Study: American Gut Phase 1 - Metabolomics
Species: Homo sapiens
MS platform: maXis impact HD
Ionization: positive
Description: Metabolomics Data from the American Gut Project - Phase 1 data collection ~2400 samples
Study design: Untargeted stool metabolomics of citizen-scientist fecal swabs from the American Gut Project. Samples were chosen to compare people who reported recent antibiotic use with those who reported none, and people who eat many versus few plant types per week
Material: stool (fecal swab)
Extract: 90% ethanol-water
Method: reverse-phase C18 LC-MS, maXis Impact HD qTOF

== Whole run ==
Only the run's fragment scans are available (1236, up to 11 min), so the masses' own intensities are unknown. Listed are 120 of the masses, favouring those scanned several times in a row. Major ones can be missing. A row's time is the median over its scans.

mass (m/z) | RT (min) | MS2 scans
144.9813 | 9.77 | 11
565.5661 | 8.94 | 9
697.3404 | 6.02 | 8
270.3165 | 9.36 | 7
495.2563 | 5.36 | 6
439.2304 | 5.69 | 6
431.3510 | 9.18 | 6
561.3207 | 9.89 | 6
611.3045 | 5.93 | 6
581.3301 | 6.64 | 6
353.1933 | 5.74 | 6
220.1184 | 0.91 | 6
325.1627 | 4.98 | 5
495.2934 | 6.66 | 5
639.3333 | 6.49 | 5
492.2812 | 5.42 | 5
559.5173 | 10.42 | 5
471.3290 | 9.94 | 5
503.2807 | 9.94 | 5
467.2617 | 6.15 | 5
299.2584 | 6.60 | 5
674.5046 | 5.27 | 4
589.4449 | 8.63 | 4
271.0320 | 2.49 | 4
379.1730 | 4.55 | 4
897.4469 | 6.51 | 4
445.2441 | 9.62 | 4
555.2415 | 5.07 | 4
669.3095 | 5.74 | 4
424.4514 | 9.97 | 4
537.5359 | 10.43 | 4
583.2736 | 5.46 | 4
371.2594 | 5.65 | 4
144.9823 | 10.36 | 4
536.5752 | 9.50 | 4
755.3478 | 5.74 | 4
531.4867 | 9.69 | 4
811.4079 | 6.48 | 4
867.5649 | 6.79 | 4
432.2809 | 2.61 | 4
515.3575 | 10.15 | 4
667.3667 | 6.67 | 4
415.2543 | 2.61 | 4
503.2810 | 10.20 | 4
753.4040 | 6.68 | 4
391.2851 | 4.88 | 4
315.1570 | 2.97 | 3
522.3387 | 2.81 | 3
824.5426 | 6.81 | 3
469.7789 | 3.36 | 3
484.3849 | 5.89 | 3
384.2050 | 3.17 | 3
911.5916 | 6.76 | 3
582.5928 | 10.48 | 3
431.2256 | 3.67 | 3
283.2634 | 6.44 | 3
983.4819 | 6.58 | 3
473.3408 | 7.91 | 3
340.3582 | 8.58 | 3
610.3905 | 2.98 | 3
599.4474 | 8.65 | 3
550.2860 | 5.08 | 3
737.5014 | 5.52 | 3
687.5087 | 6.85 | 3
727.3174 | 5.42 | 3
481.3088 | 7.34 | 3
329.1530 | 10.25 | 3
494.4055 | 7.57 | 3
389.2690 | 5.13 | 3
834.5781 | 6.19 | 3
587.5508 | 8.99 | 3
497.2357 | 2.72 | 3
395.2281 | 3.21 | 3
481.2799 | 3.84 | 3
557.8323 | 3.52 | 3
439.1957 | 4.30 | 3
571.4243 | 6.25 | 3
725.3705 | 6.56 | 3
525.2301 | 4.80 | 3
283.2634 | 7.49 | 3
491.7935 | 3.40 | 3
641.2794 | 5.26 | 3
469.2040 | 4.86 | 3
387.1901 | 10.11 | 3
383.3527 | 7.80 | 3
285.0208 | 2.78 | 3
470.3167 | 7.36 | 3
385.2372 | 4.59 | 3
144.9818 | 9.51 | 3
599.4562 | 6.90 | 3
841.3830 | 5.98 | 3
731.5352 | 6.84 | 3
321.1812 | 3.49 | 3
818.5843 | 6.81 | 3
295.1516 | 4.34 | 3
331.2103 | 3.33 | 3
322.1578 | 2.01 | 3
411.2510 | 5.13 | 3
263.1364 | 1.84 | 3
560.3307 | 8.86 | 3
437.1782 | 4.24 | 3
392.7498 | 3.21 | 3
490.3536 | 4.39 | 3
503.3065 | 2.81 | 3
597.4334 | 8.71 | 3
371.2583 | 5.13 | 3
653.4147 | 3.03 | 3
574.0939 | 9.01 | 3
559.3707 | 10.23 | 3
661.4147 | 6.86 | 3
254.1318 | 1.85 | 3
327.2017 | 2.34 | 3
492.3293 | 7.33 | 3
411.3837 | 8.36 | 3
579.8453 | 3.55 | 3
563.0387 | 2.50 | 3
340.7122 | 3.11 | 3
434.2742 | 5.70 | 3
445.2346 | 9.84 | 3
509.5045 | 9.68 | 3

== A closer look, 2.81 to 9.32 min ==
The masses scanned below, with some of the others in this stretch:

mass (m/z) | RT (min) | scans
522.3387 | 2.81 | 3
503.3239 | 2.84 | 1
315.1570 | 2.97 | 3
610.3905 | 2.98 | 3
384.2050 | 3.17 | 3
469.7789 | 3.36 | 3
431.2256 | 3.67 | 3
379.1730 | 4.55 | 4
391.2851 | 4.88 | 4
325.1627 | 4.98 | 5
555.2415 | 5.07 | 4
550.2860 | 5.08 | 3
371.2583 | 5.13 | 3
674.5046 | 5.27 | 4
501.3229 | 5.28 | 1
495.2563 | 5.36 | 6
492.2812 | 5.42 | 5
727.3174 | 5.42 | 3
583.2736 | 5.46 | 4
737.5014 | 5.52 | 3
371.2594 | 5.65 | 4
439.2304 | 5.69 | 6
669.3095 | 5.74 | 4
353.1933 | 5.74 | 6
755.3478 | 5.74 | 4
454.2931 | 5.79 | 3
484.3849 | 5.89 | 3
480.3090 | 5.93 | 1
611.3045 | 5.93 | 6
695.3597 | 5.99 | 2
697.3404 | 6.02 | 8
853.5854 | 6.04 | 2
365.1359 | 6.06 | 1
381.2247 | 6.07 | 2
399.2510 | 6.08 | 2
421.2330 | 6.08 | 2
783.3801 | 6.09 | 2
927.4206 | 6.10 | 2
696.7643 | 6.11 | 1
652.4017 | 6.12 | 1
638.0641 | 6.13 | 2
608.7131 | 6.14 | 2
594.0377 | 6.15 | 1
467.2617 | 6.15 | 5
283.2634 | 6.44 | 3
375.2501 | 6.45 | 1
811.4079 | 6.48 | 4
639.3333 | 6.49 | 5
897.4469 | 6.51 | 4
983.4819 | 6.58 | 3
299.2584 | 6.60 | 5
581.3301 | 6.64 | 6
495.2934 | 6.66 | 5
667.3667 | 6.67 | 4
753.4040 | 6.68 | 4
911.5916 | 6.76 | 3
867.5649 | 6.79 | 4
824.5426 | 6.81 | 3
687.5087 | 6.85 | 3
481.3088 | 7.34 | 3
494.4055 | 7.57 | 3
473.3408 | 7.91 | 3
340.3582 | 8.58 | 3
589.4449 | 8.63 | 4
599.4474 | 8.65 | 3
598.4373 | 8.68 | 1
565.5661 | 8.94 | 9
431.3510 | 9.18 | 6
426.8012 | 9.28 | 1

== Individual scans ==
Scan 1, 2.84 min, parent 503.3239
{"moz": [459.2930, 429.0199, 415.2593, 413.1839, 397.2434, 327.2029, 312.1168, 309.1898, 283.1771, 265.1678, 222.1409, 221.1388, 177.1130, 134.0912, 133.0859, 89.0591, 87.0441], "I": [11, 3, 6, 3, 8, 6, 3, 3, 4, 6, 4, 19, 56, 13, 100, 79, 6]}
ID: Low-mass fragments fit 133.0859 C6H13O3+, 89.0591 C4H9O2+, 87.0441 C4H7O2+. No formula scored well. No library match.

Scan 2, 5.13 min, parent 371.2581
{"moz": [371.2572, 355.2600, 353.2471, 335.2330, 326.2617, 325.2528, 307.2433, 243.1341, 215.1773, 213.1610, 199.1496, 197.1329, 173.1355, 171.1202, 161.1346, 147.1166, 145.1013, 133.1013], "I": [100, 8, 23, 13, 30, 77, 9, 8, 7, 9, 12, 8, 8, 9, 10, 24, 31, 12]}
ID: Composition C24H35O3+; not identified further. Confidence 1.00.
Peaks:
- 371.2572 C24H35O3+ precursor
- 353.2471 C24H33O2+ (loss of H2O)
- 326.2617 C23H34O+•
- 325.2528 C23H33O+ (loss of CH2O2)
- 307.2433 C23H31+ (loss of CH2O2 + H2O)
- 197.1329 C15H17+ (loss of C9H18O3)
- 147.1166 C11H15+
- 145.1013 C11H13+
- 133.1013 C10H13+
Chance of each structure for C24H34O3 [M+H]+:
- CC(CCC(=O)O)C1CCC2C3C=CC4C=CCCC4(C)C3CC(=O)C12C (in silico): 0.10
- 3-Oxo-5beta-chola-8(14),11-dien-24-oic Acid, CC(CCC(=O)O)C1CCC2=C3CCC4CC(=O)CCC4(C)C3C=CC21C: 0.04
- none of these: 0.86

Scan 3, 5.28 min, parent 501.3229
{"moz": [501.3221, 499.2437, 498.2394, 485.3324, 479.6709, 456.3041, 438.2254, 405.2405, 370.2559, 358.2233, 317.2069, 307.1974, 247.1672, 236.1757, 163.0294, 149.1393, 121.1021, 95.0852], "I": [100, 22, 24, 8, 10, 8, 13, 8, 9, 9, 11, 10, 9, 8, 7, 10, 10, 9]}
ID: Tentative composition C30H45O6+. A better scan would help confirm this.

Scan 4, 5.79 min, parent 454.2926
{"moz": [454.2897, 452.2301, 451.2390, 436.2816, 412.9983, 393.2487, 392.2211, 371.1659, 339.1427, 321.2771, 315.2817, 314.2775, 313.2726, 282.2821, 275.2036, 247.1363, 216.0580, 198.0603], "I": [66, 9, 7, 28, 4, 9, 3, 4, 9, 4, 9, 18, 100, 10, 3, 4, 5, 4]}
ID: LPE 16:0, C21H44NO7P, [M+H]+; lysophosphatidylethanolamine by its class-specific fragments.
Peaks:
- 454.2897 C21H45NO7P+ precursor
- 436.2816 C21H43NO6P+ (loss of H2O)
- 313.2726 C19H37O3+ (loss of C2H8NO4P)

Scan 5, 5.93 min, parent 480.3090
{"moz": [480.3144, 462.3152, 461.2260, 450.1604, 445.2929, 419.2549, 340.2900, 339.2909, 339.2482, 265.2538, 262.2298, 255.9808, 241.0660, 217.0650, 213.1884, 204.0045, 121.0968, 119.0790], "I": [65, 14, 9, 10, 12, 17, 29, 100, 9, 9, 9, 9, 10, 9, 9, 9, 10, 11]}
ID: LPE 18:1, C23H46NO7P, [M+H]+; lysophosphatidylethanolamine by its class-specific fragments.
Peaks:
- 419.2549 C21H40O6P+ (loss of C2H7NO)
- 204.0045 C6H7NO5P+

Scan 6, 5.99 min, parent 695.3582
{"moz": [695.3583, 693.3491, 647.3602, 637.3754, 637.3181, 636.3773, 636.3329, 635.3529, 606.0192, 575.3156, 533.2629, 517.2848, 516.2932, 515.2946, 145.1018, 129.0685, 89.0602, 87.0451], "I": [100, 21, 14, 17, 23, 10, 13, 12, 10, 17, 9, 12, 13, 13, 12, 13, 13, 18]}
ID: Tentative composition C34H56NaO13+. A better scan would help confirm this.

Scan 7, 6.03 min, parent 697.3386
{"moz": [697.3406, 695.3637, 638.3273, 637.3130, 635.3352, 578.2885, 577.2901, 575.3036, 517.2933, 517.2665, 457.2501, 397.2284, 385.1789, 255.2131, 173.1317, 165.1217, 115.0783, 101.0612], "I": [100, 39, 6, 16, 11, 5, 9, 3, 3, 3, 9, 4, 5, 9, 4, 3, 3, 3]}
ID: Tentative composition C33H54NaO14+. A better scan would help confirm this.

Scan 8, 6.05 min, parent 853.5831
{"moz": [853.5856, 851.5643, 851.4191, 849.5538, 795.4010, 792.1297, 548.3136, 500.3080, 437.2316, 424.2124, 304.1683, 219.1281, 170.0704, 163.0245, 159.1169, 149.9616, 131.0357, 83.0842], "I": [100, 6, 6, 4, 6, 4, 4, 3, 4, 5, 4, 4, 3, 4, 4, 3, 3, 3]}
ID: Tentative composition C42H86NaO15+. This ion alone may not settle the call.

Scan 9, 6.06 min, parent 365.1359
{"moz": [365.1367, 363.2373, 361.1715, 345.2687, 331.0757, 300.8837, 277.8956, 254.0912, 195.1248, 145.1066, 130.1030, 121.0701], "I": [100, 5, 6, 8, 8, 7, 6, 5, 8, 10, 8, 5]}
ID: Tentative composition C20H22NaO5+. A better scan would help confirm this.

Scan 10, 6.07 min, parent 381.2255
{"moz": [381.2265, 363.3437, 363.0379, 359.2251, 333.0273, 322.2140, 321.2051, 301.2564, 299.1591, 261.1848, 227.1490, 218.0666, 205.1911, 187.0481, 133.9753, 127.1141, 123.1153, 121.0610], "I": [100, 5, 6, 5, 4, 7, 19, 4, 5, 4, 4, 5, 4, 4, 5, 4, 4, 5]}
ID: Tentative composition C19H34NaO6+. A better scan would help confirm this.

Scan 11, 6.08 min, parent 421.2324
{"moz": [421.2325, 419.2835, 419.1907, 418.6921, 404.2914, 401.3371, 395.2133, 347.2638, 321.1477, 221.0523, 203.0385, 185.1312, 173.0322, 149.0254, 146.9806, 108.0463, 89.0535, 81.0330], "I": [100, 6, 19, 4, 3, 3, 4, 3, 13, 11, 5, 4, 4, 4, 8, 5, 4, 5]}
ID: Tentative composition C18H39NaO7P+.

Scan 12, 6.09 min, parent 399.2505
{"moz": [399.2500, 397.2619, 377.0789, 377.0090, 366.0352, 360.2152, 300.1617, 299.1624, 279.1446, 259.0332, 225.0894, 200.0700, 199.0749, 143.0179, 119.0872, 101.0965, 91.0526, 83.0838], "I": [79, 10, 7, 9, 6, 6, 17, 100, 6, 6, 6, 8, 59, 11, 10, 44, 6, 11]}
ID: Likely Tri(butoxyethyl)phosphate, CCCCOCCOP(=O)(OCCOCCCC)OCCOCCCC (C18H39O7P, [M+H]+). Confidence 0.89. Likely class: Organic phosphoric acids and derivatives. A better scan would help confirm this.
Peaks:
- 399.2500 C18H40O7P+ precursor
- 299.1624 C12H28O6P+ (loss of C6H12O)
- 225.0894 C8H18O5P+ (loss of C10H22O2)
- 101.0965 C6H13O+
Chance of each structure for C18H39O7P [M+H]+:
- Tri(butoxyethyl)phosphate, CCCCOCCOP(=O)(OCCOCCCC)OCCOCCCC: 0.89
- none of these: 0.11

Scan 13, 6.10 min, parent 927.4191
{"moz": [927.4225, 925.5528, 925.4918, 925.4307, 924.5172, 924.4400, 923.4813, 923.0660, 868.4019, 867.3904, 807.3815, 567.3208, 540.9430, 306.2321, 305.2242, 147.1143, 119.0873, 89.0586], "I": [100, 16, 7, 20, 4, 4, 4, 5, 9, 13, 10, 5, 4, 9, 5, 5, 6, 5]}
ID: Tentative composition C43H68NaO20+. A better scan would help confirm this.

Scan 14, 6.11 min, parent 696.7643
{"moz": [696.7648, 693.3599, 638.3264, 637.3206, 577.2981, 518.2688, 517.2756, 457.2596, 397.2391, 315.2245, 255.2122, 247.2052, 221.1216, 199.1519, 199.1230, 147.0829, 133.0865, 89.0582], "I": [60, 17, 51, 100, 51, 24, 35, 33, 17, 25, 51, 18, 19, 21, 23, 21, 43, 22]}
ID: Low-mass fragments fit 133.0865 C6H13O3+. No formula scored well. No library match.

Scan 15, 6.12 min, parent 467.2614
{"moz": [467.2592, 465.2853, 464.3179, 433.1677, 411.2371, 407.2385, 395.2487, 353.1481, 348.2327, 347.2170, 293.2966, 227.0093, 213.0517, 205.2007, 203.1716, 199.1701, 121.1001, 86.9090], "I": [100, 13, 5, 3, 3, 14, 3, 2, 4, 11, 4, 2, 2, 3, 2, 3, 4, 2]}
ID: Tentative composition C23H40NaO8+.

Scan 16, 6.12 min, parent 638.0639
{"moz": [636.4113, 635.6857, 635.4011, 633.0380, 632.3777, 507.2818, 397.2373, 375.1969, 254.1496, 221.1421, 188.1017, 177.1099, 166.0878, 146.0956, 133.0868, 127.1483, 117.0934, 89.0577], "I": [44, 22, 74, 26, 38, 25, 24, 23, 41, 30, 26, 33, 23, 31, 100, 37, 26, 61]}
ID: Low-mass fragments fit 146.0956 C10H12N+, 127.1483 C9H19+. No formula scored well. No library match.

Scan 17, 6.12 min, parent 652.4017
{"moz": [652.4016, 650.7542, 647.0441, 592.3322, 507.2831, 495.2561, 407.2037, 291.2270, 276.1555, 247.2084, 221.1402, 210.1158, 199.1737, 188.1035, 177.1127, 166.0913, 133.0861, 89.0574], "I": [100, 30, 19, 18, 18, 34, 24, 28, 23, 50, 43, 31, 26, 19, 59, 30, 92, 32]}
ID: Tentative composition C35H58NO10+. The call may need more than this one scan. Confidence 0.59.
Peaks:
- 652.4016 C35H58NO10+ precursor
- 507.2831 C27H41NO8+•
- 495.2561 C26H39O9+ (loss of C9H19NO)
- 407.2037 C22H31O7+

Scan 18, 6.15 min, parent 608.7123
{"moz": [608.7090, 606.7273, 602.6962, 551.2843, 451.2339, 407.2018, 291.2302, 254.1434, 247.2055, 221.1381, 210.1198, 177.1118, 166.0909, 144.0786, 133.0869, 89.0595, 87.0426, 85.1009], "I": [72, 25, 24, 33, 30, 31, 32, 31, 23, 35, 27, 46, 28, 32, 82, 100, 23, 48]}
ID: Low-mass fragments fit 89.0595 C4H9O2+, 85.1009 C6H13+. No formula scored well. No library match.

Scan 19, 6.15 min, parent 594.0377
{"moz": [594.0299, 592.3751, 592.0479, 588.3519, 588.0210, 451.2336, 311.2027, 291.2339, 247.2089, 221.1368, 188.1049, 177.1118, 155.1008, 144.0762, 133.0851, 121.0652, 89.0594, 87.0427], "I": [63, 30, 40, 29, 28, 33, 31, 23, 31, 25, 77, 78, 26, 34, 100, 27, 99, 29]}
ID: Low-mass fragments fit 144.0762 C5H10N3O2+, 121.0652 C8H9O+, 89.0594 C4H9O2+. No formula scored well. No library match.

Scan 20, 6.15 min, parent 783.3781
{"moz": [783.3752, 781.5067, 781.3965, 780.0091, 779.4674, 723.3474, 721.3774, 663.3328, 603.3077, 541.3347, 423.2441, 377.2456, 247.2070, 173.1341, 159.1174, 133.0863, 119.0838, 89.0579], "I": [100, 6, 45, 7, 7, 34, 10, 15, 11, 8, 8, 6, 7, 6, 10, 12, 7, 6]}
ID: Low-mass fragments fit 159.1174 C12H15+, 133.0863 C6H13O3+. No formula scored well. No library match.

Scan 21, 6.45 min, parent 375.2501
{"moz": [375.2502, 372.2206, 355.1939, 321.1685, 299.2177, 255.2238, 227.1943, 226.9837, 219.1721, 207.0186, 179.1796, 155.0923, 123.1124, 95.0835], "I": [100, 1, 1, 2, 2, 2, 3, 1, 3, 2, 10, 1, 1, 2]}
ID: Lipid MG 18:3 (C21H36O4, [M+Na]+); chains and positions are not fixed. This ion alone may not settle the call. Confidence 0.91.
Peaks:
- 375.2502 C21H36NaO4+ precursor
- 299.2177 C15H32NaO4+ (loss of C6H4)
- 219.1721 C13H24NaO+ (loss of C8H12O3)
- 179.1796 C13H23+ (loss of C8H13NaO4)

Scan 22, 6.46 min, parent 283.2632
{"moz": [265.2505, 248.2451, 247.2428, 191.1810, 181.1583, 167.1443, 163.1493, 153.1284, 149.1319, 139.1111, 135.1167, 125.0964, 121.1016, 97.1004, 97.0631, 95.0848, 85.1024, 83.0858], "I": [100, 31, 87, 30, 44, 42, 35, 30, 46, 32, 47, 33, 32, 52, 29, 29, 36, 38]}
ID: Composition C18H35O2+; not identified further. Confidence 1.00.
Peaks:
- 265.2505 C18H33O+ (loss of H2O)
- 247.2428 C18H31+ (loss of 2 H2O)
- 181.1583 C12H21O+ (loss of C6H14O)
- 149.1319 C11H17+
- 139.1111 C9H15O+ (loss of C9H20O)
- 135.1167 C10H15+
- 125.0964 C8H13O+ (loss of C10H22O)
- 121.1016 C9H13+
- 97.1004 C7H13+ (loss of C11H22O2)
- 95.0848 C7H11+ (loss of C11H24O2)
- 83.0858 C6H11+

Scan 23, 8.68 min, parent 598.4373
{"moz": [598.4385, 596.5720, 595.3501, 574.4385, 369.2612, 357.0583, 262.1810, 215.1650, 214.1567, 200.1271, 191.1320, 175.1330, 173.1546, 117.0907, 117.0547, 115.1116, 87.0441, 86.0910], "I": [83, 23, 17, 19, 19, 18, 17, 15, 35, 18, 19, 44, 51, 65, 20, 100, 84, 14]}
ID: Low-mass fragments fit 117.0547 C5H9O3+, 87.0441 C4H7O2+. No formula scored well. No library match.

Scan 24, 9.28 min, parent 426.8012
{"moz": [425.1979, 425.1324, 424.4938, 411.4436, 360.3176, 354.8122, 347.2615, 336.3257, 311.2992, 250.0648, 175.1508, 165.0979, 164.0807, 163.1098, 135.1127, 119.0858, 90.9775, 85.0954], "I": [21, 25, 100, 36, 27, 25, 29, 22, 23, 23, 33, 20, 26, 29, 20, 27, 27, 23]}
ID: Low-mass fragments fit 119.0858 C9H11+. No formula scored well. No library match.

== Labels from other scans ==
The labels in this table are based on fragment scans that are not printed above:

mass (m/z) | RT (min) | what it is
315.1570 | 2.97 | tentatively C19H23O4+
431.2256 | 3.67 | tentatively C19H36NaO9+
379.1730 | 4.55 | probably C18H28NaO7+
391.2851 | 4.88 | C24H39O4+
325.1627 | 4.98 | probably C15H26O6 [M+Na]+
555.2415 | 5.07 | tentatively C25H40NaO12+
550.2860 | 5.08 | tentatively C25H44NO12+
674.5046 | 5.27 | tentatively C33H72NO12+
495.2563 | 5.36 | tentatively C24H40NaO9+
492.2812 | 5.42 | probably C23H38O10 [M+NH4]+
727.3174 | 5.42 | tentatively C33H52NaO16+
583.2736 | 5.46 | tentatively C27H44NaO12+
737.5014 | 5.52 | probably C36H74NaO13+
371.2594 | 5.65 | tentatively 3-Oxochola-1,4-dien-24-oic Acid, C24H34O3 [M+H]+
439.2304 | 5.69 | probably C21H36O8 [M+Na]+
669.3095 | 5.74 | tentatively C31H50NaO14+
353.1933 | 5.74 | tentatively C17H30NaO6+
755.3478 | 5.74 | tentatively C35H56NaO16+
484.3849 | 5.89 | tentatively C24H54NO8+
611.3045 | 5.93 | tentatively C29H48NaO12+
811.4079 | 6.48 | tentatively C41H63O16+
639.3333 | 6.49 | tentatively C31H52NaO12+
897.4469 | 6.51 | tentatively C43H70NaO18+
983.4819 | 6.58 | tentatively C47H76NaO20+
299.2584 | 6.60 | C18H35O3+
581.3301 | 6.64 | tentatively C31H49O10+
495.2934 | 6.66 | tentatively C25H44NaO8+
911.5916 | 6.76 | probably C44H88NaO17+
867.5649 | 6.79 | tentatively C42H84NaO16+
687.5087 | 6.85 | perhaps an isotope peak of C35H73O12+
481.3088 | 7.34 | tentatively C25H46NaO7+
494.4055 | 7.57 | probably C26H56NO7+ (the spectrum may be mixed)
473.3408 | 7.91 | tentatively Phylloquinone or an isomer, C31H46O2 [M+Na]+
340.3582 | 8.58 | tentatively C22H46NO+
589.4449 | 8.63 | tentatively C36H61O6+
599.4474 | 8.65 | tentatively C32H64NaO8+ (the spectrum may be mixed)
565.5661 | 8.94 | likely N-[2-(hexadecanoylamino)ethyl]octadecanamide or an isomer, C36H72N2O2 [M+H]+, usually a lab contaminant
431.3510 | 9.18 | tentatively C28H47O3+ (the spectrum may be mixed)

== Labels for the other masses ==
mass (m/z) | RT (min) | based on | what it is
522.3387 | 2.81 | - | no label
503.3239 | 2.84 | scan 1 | no label
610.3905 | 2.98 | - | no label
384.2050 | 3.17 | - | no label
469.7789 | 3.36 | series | probably a PEG-type polymer or detergent, one of a series 44.026 Da apart in neutral mass
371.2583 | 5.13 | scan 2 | C24H35O3+
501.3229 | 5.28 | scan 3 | tentatively C30H45O6+
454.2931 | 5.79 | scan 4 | LPE 16:0, C21H44NO7P [M+H]+
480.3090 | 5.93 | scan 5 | LPE 18:1, C23H46NO7P [M+H]+
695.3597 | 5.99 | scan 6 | tentatively C34H56NaO13+
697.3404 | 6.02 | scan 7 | tentatively C33H54NaO14+
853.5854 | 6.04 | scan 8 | tentatively C42H86NaO15+
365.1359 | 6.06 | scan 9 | tentatively C20H22NaO5+
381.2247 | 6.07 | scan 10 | tentatively C19H34NaO6+
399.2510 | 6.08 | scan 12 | likely Tri(butoxyethyl)phosphate, C18H39O7P [M+H]+, usually a lab contaminant
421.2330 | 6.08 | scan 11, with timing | probably [M+Na]+ of the molecule that gives 399.2510 (likely Tri(butoxyethyl)phosphate), usually a lab contaminant
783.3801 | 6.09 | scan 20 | no label
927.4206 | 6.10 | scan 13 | tentatively C43H68NaO20+
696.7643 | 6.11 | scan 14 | no label
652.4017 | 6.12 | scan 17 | tentatively C35H58NO10+
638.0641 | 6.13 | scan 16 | no label
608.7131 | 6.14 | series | probably a PEG-type polymer or detergent, one of a series 44.026 Da apart in neutral mass
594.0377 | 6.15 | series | probably a PEG-type polymer or detergent, one of a series 44.026 Da apart in neutral mass
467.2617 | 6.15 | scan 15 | tentatively C23H40NaO8+
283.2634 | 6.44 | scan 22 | C18H35O2+
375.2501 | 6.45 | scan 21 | likely MG 18:3, C21H36O4 [M+Na]+
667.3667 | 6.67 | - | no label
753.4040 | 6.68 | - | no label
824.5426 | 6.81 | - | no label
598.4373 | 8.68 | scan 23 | no label
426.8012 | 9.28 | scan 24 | no label

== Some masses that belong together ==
- At 6.08 min, 2 masses probably come from one molecule, likely Tri(butoxyethyl)phosphate (C18H39O7P), usually a lab contaminant: 399.2510 [M+H]+ and 421.2330 [M+Na]+.